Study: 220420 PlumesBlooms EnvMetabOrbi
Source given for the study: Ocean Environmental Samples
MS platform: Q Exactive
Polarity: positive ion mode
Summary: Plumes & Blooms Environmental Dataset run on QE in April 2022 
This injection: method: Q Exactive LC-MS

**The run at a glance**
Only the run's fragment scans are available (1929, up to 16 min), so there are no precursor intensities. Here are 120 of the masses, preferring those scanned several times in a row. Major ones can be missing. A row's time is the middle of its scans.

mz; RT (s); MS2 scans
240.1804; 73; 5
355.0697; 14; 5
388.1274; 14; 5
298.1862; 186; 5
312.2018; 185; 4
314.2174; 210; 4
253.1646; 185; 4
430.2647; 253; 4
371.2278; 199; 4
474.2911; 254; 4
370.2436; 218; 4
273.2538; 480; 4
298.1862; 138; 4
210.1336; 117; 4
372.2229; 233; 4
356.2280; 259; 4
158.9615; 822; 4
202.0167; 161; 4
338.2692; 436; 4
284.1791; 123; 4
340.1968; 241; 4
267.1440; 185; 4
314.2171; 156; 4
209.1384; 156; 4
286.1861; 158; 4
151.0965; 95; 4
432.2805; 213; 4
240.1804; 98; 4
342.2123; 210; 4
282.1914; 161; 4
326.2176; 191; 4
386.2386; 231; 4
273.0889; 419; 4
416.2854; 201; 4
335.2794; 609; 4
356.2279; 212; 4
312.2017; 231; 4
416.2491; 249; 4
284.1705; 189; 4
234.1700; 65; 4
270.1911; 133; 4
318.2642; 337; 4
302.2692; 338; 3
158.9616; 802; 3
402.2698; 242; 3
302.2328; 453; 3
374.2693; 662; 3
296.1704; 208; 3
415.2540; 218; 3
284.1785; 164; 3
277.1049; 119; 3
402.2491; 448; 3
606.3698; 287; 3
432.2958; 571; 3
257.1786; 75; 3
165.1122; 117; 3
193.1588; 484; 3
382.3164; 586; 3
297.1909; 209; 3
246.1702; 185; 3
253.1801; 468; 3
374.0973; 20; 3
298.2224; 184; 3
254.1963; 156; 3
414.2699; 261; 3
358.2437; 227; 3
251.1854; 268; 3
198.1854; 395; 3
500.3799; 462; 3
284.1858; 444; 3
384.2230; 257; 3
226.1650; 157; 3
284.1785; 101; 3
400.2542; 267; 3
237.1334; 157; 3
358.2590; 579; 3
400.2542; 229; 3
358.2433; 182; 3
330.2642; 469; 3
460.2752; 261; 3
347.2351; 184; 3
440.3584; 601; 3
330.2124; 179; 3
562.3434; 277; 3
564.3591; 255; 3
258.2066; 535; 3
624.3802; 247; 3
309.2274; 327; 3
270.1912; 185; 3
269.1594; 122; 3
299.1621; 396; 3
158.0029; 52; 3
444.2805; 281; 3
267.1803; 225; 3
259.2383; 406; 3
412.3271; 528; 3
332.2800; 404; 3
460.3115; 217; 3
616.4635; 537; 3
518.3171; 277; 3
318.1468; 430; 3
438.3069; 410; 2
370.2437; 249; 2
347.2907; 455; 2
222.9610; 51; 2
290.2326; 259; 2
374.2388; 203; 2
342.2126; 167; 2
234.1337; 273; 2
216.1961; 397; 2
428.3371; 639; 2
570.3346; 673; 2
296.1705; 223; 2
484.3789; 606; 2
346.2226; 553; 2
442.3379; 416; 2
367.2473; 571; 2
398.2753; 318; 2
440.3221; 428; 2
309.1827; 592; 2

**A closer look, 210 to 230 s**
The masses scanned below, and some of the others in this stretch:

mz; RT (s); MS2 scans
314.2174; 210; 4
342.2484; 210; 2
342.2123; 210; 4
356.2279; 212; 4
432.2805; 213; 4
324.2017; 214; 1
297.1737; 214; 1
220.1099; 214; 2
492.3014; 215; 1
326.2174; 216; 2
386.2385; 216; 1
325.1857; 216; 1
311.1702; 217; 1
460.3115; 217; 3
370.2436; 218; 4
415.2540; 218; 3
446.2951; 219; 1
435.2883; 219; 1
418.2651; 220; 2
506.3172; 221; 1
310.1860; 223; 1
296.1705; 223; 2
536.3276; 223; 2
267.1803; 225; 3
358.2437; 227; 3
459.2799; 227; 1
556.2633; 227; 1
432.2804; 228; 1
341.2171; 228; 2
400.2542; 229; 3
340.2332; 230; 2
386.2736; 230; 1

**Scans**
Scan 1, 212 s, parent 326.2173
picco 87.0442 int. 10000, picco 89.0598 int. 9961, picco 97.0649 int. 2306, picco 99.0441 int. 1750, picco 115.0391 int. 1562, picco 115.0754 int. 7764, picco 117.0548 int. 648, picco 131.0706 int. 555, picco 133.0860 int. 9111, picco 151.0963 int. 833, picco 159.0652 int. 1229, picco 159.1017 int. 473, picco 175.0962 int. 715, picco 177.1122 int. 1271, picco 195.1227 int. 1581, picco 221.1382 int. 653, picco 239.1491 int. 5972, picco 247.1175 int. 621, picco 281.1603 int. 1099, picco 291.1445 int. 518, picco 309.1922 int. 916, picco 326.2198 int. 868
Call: Ion C14H32NO7+, likely [M+NH4]+ of C14H28O7; structure open. Confidence 0.99.
Ranked candidates for C14H28O7 [M+NH4]+:
- 16% CC(=O)CCOCCOCCOCCOCCOCCO
- 84% something else
Peak formulas, by exact mass:
- 326.2198 C14H32NO7+ (precursor)
- 281.1603 C12H25O7+ loss of C2H7N
- 239.1491 C10H23O6+ loss of C4H9NO
- 221.1382 C10H21O5+
- 195.1227 C8H19O5+
- 177.1122 C8H17O4+
- 175.0962 C8H15O4+
- 159.1017 C8H15O3+
- 159.0652 C7H11O4+
- 151.0963 C6H15O4+
- 131.0706 C6H11O3+
- 117.0548 C5H9O3+
- 115.0754 C6H11O2+
- 115.0391 C5H7O3+
- 99.0441 C5H7O2+
- 97.0649 C6H9O+
- 89.0598 C4H9O2+
- 87.0442 C4H7O2+

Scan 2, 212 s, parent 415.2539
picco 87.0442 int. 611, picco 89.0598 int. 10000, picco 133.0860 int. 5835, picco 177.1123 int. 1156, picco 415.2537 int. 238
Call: C18H38O10, [M+H]+: Nonaethylene glycol or an isomer (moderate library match). OCCOCCOCCOCCOCCOCCOCCOCCOCCO. Belongs to Organooxygen compounds.
Peak formulas, by exact mass:
- 415.2537 C18H39O10+ (precursor)
- 177.1123 C8H17O4+
- 89.0598 C4H9O2+
- 87.0442 C4H7O2+

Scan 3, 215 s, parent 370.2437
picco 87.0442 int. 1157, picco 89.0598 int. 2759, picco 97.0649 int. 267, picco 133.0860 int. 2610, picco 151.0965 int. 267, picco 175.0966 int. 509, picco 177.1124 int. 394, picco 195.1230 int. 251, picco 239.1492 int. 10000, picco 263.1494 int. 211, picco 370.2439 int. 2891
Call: Ion C16H36NO8+, likely [M+NH4]+ of C16H32O8; structure open. This scan alone may not settle the call. Confidence 0.74.
Peak formulas, by exact mass:
- 370.2439 C16H36NO8+ (precursor)
- 239.1492 C10H23O6+
- 175.0966 C8H15O4+
- 89.0598 C4H9O2+
- 87.0442 C4H7O2+

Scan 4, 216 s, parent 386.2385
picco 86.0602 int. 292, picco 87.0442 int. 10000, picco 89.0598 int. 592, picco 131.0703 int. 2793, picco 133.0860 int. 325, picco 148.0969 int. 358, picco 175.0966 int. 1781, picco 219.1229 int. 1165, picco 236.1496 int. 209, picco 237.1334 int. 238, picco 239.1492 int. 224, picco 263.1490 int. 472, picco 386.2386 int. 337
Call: Ion C16H36NO9+, likely [M+NH4]+ of C16H32O9; structure open. Confidence 0.94.
Ranked candidates for C16H32O9 [M+NH4]+:
- 7% CC(=O)OCCOCCOCCOCCOCCOCCOCCO (in silico)
- 3% COC(=O)CCOCCOCCOCCOCCOCCOCCO
- 90% something else
Peak formulas, by exact mass:
- 386.2386 C16H36NO9+ (precursor)
- 175.0966 C8H15O4+
- 131.0703 C6H11O3+
- 89.0598 C4H9O2+
- 87.0442 C4H7O2+

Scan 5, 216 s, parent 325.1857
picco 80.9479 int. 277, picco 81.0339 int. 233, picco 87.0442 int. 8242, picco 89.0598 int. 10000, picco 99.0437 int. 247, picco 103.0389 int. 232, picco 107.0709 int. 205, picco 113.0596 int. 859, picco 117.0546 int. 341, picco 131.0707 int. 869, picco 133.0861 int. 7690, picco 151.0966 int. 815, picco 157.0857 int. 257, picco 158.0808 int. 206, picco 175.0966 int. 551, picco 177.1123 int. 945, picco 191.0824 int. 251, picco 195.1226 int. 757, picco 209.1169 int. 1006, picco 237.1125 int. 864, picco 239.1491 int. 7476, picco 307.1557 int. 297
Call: Ion C14H29O8+, likely [M+H]+ of C14H28O8; structure open. Confidence 0.99.
Ranked candidates for C14H28O8 [M+H]+:
- 42% COC(=O)CCOCCOCCOCCOCCOCCO
- 14% formylmethyl hexaethylene glycol, O=CCOCCOCCOCCOCCOCCOCCO
- 4% O=C(O)CCCOCCOCCOCCOCCOCCO (in silico)
- 40% something else
Peak formulas, by exact mass:
- 239.1491 C10H23O6+ loss of C4H6O2
- 237.1125 C13H17O4+
- 209.1169 C12H17O3+
- 195.1226 C8H19O5+
- 177.1123 C8H17O4+
- 175.0966 C8H15O4+
- 151.0966 C6H15O4+
- 131.0707 C6H11O3+
- 113.0596 C6H9O2+
- 89.0598 C4H9O2+
- 87.0442 C4H7O2+

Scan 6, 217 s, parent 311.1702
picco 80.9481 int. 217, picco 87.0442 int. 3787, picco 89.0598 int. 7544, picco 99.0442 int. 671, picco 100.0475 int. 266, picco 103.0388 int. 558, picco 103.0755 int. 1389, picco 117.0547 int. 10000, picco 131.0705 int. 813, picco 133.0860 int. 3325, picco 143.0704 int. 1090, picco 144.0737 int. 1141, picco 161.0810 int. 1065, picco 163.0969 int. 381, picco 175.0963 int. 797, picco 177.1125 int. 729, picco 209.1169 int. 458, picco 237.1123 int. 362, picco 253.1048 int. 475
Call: Composition C13H27O8+; not identified further. Confidence 1.00. Class: Carboxylic acids and derivatives.
Peak formulas, by exact mass:
- 209.1169 C12H17O3+
- 177.1125 C8H17O4+
- 175.0963 C8H15O4+
- 161.0810 C7H13O4+
- 143.0704 C7H11O3+
- 131.0705 C6H11O3+
- 117.0547 C5H9O3+
- 103.0755 C5H11O2+
- 103.0388 C4H7O3+
- 99.0442 C5H7O2+
- 89.0598 C4H9O2+
- 87.0442 C4H7O2+

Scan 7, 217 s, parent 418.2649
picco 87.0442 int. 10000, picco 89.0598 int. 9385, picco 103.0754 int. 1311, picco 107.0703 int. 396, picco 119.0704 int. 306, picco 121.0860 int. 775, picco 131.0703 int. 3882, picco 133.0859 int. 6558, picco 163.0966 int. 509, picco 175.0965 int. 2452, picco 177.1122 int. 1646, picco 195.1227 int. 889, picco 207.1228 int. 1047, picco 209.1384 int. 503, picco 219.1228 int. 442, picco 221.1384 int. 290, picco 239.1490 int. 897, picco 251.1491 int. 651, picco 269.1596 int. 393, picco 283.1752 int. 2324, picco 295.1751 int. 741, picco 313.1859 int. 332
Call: Ion C17H40NO10+, likely [M+NH4]+ of C17H36O10; structure open. Confidence 0.93.
Peak formulas, by exact mass:
- 283.1752 C12H27O7+
- 239.1490 C10H23O6+
- 219.1228 C10H19O5+
- 209.1384 C9H21O5+
- 207.1228 C9H19O5+
- 195.1227 C8H19O5+
- 177.1122 C8H17O4+
- 175.0965 C8H15O4+
- 163.0966 C7H15O4+
- 131.0703 C6H11O3+
- 121.0860 C5H13O3+
- 103.0754 C5H11O2+
- 89.0598 C4H9O2+
- 87.0442 C4H7O2+

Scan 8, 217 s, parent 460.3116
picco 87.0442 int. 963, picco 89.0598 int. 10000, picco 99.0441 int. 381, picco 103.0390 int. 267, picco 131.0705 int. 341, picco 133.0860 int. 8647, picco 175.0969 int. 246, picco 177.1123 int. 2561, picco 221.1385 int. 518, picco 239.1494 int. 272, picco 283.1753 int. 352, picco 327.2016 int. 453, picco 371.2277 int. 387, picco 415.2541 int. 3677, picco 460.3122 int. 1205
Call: [M+NH4]+ of C20H42O10; best candidate, uncertain: PEG-10EO, CCOCCOCCOCCOCCOCCOCCOCCOCCOCCO. Confidence 0.55. Class: Organooxygen compounds.
Ranked candidates for C20H42O10 [M+NH4]+:
- 55% PEG-10EO, CCOCCOCCOCCOCCOCCOCCOCCOCCOCCO
- 45% something else
Peak formulas, by exact mass:
- 460.3122 C20H46NO10+ (precursor)
- 415.2541 C18H39O10+ loss of C2H7N
- 327.2016 C14H31O8+
- 221.1385 C10H21O5+
- 177.1123 C8H17O4+
- 89.0598 C4H9O2+
- 87.0442 C4H7O2+

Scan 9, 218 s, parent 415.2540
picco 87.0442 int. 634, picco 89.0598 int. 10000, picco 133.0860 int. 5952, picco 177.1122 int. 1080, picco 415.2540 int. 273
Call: Tentative: Nonaethylene glycol (C18H38O10, [M+H]+), OCCOCCOCCOCCOCCOCCOCCOCCOCCO, or a close isomer. Compound class: Organic oxygen compounds > Organooxygen compounds.
Peak formulas, by exact mass:
- 415.2540 C18H39O10+ (precursor)
- 177.1122 C8H17O4+
- 89.0598 C4H9O2+
- 87.0442 C4H7O2+

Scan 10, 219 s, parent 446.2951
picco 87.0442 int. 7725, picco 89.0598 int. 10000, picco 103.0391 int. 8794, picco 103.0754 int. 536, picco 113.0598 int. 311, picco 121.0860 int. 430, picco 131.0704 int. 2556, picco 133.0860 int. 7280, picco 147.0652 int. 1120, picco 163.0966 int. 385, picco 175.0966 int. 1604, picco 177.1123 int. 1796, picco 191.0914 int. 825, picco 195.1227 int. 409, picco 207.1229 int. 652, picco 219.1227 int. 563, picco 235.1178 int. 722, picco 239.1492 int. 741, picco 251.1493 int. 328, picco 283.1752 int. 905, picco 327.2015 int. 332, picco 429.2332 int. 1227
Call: Ion C19H44NO10+, likely [M+NH4]+ of C19H40O10; structure open. Confidence 0.80. Class: Organooxygen compounds.
Peak formulas, by exact mass:
- 283.1752 C12H27O7+
- 239.1492 C10H23O6+
- 235.1178 C10H19O6+
- 219.1227 C10H19O5+
- 207.1229 C9H19O5+
- 195.1227 C8H19O5+
- 191.0914 C8H15O5+
- 177.1123 C8H17O4+
- 175.0966 C8H15O4+
- 147.0652 C6H11O4+
- 131.0704 C6H11O3+
- 121.0860 C5H13O3+
- 103.0754 C5H11O2+
- 103.0391 C4H7O3+
- 89.0598 C4H9O2+
- 87.0442 C4H7O2+

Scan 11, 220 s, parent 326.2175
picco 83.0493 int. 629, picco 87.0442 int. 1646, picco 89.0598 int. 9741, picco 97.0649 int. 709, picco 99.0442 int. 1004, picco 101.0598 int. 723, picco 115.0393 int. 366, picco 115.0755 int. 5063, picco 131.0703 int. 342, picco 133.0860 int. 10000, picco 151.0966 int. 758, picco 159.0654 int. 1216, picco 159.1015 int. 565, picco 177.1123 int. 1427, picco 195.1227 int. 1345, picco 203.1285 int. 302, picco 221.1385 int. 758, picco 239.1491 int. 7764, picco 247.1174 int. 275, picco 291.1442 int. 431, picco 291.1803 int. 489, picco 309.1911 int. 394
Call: Ion C14H32NO7+, likely [M+NH4]+ of C14H28O7; structure open. Confidence 0.99.
Ranked candidates for C14H28O7 [M+NH4]+:
- 16% CC(=O)CCOCCOCCOCCOCCOCCO
- 84% something else
Peak formulas, by exact mass:
- 291.1803 C14H27O6+ loss of H2O + NH3
- 239.1491 C10H23O6+ loss of C4H9NO
- 221.1385 C10H21O5+
- 195.1227 C8H19O5+
- 177.1123 C8H17O4+
- 159.1015 C8H15O3+
- 159.0654 C7H11O4+
- 151.0966 C6H15O4+
- 115.0755 C6H11O2+
- 101.0598 C5H9O2+
- 99.0442 C5H7O2+
- 97.0649 C6H9O+
- 89.0598 C4H9O2+
- 87.0442 C4H7O2+
- 83.0493 C5H7O+

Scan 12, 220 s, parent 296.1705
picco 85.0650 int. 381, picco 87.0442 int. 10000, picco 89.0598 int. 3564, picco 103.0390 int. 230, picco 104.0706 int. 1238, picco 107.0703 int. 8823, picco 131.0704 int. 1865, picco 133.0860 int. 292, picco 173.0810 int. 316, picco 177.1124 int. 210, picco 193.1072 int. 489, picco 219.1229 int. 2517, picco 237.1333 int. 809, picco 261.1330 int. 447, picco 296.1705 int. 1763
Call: Composition C12H26NO7+; not identified further. Confidence 0.99.
Peak formulas, by exact mass:
- 296.1705 C12H26NO7+ (precursor)
- 261.1330 C12H21O6+ loss of H2O + NH3
- 237.1333 C10H21O6+ loss of C2H5NO
- 219.1229 C10H19O5+ loss of C2H7NO2
- 193.1072 C8H17O5+
- 131.0704 C6H11O3+
- 107.0703 C4H11O3+
- 89.0598 C4H9O2+
- 87.0442 C4H7O2+

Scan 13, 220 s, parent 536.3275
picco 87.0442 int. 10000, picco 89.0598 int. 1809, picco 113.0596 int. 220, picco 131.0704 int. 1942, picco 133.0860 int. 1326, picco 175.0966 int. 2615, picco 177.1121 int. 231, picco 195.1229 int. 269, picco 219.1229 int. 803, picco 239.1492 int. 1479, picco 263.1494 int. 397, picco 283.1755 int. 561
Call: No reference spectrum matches. No formula scored well. Low-mass fragments fit 131.0704 C6H11O3+, 89.0598 C4H9O2+, 87.0442 C4H7O2+. Often a marker: 89.0598 (polyethylene glycol unit); isomers are possible.

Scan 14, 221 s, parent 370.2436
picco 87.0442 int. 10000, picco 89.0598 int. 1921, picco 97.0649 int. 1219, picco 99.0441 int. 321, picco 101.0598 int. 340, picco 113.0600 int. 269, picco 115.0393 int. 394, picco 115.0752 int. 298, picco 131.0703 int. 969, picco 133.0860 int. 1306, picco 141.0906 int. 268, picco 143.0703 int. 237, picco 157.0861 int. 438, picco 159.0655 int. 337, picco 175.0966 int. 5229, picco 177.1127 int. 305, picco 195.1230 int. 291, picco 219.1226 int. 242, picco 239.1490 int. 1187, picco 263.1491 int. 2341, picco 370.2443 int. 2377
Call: Ion C16H36NO8+, likely [M+NH4]+ of C16H32O8; structure open. Confidence 0.79.
Peak formulas, by exact mass:
- 370.2443 C16H36NO8+ (precursor)
- 239.1490 C10H23O6+
- 175.0966 C8H15O4+
- 157.0861 C8H13O3+
- 131.0703 C6H11O3+
- 97.0649 C6H9O+
- 89.0598 C4H9O2+
- 87.0442 C4H7O2+

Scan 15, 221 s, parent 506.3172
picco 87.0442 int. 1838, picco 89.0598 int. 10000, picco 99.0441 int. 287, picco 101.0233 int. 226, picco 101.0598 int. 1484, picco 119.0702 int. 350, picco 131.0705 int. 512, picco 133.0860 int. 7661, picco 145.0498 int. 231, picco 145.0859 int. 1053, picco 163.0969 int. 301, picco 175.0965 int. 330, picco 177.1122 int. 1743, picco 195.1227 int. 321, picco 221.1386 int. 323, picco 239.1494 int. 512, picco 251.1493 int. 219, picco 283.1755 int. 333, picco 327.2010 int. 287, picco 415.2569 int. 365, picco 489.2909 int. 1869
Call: Ion C21H48NO12+, likely [M+NH4]+ of C21H44O12; structure open. Confidence 0.99.
Ranked candidates for C21H44O12 [M+NH4]+:
- 6% OCCOCCOCCOCCOCCOCC(O)COCCOCCOCCOCCO (in silico)
- 6% OCCOCCOCCOCCOCCOCCOCC(O)COCCOCCOCCO (in silico)
- 88% something else
Peak formulas, by exact mass:
- 489.2909 C21H45O12+ loss of NH3
- 239.1494 C10H23O6+
- 177.1122 C8H17O4+
- 145.0859 C7H13O3+
- 131.0705 C6H11O3+
- 101.0598 C5H9O2+
- 89.0598 C4H9O2+
- 87.0442 C4H7O2+

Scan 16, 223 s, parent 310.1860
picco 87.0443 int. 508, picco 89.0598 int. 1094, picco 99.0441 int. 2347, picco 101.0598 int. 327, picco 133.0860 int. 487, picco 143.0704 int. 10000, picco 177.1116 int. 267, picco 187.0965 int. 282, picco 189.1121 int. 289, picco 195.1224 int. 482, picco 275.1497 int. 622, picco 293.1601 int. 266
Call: Ion C13H28NO7+, likely [M+NH4]+ of C13H24O7; structure open. Confidence 1.00.
Peak formulas, by exact mass:
- 275.1497 C13H23O6+ loss of H2O + NH3
- 195.1224 C8H19O5+
- 143.0704 C7H11O3+
- 99.0441 C5H7O2+
- 89.0598 C4H9O2+
- 87.0443 C4H7O2+

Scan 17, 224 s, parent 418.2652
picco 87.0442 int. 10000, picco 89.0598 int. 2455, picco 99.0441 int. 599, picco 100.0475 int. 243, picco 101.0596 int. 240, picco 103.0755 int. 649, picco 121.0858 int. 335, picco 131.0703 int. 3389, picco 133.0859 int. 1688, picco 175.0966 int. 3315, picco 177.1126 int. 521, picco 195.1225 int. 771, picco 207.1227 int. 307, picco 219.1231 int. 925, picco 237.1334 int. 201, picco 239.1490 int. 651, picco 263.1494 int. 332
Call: Ion C17H40NO10+, likely [M+NH4]+ of C17H36O10; structure open. Confidence 0.75.
Ranked candidates for C17H36O10 [M+NH4]+:
- 17% COC(O)COCCOCCOCCOCCOCCOCCOCCO
- 83% something else
Peak formulas, by exact mass:
- 239.1490 C10H23O6+
- 219.1231 C10H19O5+
- 195.1225 C8H19O5+
- 177.1126 C8H17O4+
- 175.0966 C8H15O4+
- 131.0703 C6H11O3+
- 103.0755 C5H11O2+
- 99.0441 C5H7O2+
- 89.0598 C4H9O2+
- 87.0442 C4H7O2+

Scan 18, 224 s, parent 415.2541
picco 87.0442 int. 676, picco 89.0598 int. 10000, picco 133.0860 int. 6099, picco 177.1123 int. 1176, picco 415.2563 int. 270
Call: C18H38O10, [M+H]+: Nonaethylene glycol or an isomer (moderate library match). OCCOCCOCCOCCOCCOCCOCCOCCOCCO. Compound class: Organic oxygen compounds > Organooxygen compounds.
Peak formulas, by exact mass:
- 415.2563 C18H39O10+ (precursor)
- 177.1123 C8H17O4+
- 89.0598 C4H9O2+
- 87.0442 C4H7O2+

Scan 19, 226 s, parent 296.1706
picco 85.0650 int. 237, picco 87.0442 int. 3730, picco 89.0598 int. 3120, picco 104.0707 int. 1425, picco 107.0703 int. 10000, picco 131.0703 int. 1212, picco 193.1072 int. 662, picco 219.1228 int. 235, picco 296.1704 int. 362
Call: Composition C12H26NO7+; not identified further. Confidence 0.99.
Peak formulas, by exact mass:
- 296.1704 C12H26NO7+ (precursor)
- 193.1072 C8H17O5+
- 131.0703 C6H11O3+
- 107.0703 C4H11O3+
- 89.0598 C4H9O2+
- 87.0442 C4H7O2+

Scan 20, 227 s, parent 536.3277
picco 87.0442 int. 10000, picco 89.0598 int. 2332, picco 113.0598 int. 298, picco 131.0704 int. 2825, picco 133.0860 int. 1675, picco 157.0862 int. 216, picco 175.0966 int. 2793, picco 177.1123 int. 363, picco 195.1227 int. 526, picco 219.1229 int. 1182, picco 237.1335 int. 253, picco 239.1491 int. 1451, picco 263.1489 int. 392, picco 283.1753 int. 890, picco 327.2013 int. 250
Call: Level 4: C23H49ClF2N3O6+.
Peak formulas, by exact mass:
- 283.1753 C13H26ClF2N2+
- 239.1491 C10H23O6+
- 219.1229 C10H19O5+
- 195.1227 C8H19O5+
- 175.0966 C8H15O4+
- 131.0704 C6H11O3+
- 87.0442 C4H7O2+

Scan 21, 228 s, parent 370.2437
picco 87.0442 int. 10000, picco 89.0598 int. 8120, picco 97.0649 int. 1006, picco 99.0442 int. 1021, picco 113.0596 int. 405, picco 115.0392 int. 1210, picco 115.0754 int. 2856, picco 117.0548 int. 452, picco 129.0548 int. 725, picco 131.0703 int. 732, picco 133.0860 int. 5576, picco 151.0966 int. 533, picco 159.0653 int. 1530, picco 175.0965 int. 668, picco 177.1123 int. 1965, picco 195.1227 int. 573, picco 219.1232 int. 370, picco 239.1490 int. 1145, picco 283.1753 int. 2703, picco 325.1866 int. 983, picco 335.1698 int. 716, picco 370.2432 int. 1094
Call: Ion C16H36NO8+, likely [M+NH4]+ of C16H32O8; structure open. Confidence 0.84.
Peak formulas, by exact mass:
- 370.2432 C16H36NO8+ (precursor)
- 325.1866 C14H29O8+ loss of C2H7N
- 283.1753 C12H27O7+ loss of C4H9NO
- 239.1490 C10H23O6+
- 195.1227 C8H19O5+
- 177.1123 C8H17O4+
- 175.0965 C8H15O4+
- 159.0653 C7H11O4+
- 151.0966 C6H15O4+
- 131.0703 C6H11O3+
- 129.0548 C6H9O3+
- 117.0548 C5H9O3+
- 115.0754 C6H11O2+
- 115.0392 C5H7O3+
- 113.0596 C6H9O2+
- 99.0442 C5H7O2+
- 97.0649 C6H9O+
- 89.0598 C4H9O2+
- 87.0442 C4H7O2+

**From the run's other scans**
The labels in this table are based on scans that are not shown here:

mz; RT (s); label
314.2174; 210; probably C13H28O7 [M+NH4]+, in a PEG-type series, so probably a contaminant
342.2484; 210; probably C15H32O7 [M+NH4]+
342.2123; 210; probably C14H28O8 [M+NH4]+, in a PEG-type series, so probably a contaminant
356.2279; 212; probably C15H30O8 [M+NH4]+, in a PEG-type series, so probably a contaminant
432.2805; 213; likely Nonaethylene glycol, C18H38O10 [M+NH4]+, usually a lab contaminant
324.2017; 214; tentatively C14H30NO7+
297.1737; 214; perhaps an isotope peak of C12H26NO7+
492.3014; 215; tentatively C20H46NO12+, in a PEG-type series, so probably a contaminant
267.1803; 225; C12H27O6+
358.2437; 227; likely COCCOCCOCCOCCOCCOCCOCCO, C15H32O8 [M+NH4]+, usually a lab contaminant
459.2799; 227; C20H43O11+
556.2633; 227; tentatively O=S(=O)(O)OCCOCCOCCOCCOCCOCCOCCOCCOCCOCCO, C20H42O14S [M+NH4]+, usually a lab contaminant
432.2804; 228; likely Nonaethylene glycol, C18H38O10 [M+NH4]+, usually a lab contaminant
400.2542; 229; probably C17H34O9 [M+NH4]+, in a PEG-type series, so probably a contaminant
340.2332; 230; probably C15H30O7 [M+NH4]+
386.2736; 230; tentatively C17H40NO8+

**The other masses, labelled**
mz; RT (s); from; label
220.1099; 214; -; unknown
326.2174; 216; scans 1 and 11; probably C14H28O7 [M+NH4]+, in a PEG-type series, so probably a contaminant
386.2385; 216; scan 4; probably C16H32O9 [M+NH4]+, in a PEG-type series, so probably a contaminant
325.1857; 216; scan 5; probably C14H28O8 [M+H]+
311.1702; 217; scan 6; C13H27O8+
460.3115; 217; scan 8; tentatively PEG-10EO, C20H42O10 [M+NH4]+, usually a lab contaminant
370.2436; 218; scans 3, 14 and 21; probably C16H32O8 [M+NH4]+, in a PEG-type series, so probably a contaminant
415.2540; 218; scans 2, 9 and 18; tentatively Nonaethylene glycol or an isomer, C18H38O10 [M+H]+, usually a lab contaminant
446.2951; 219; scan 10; probably C19H40O10 [M+NH4]+, in a PEG-type series, so probably a contaminant
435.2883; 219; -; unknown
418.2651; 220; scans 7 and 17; probably C17H36O10 [M+NH4]+, in a PEG-type series, so probably a contaminant
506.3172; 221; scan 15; probably C21H44O12 [M+NH4]+, in a PEG-type series, so probably a contaminant
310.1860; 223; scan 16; probably C13H24O7 [M+NH4]+
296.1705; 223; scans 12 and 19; C12H26NO7+
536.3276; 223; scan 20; C23H49ClF2N3O6+
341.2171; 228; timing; probably [M+H]+ of the molecule that gives 358.2437 (likely COCCOCCOCCOCCOCCOCCOCCO), usually a lab contaminant

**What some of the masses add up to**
- At 227 s, 2 masses probably come from one molecule, likely COCCOCCOCCOCCOCCOCCOCCO (C15H32O8), usually a lab contaminant: 358.2437 [M+NH4]+ and 341.2171 [M+H]+.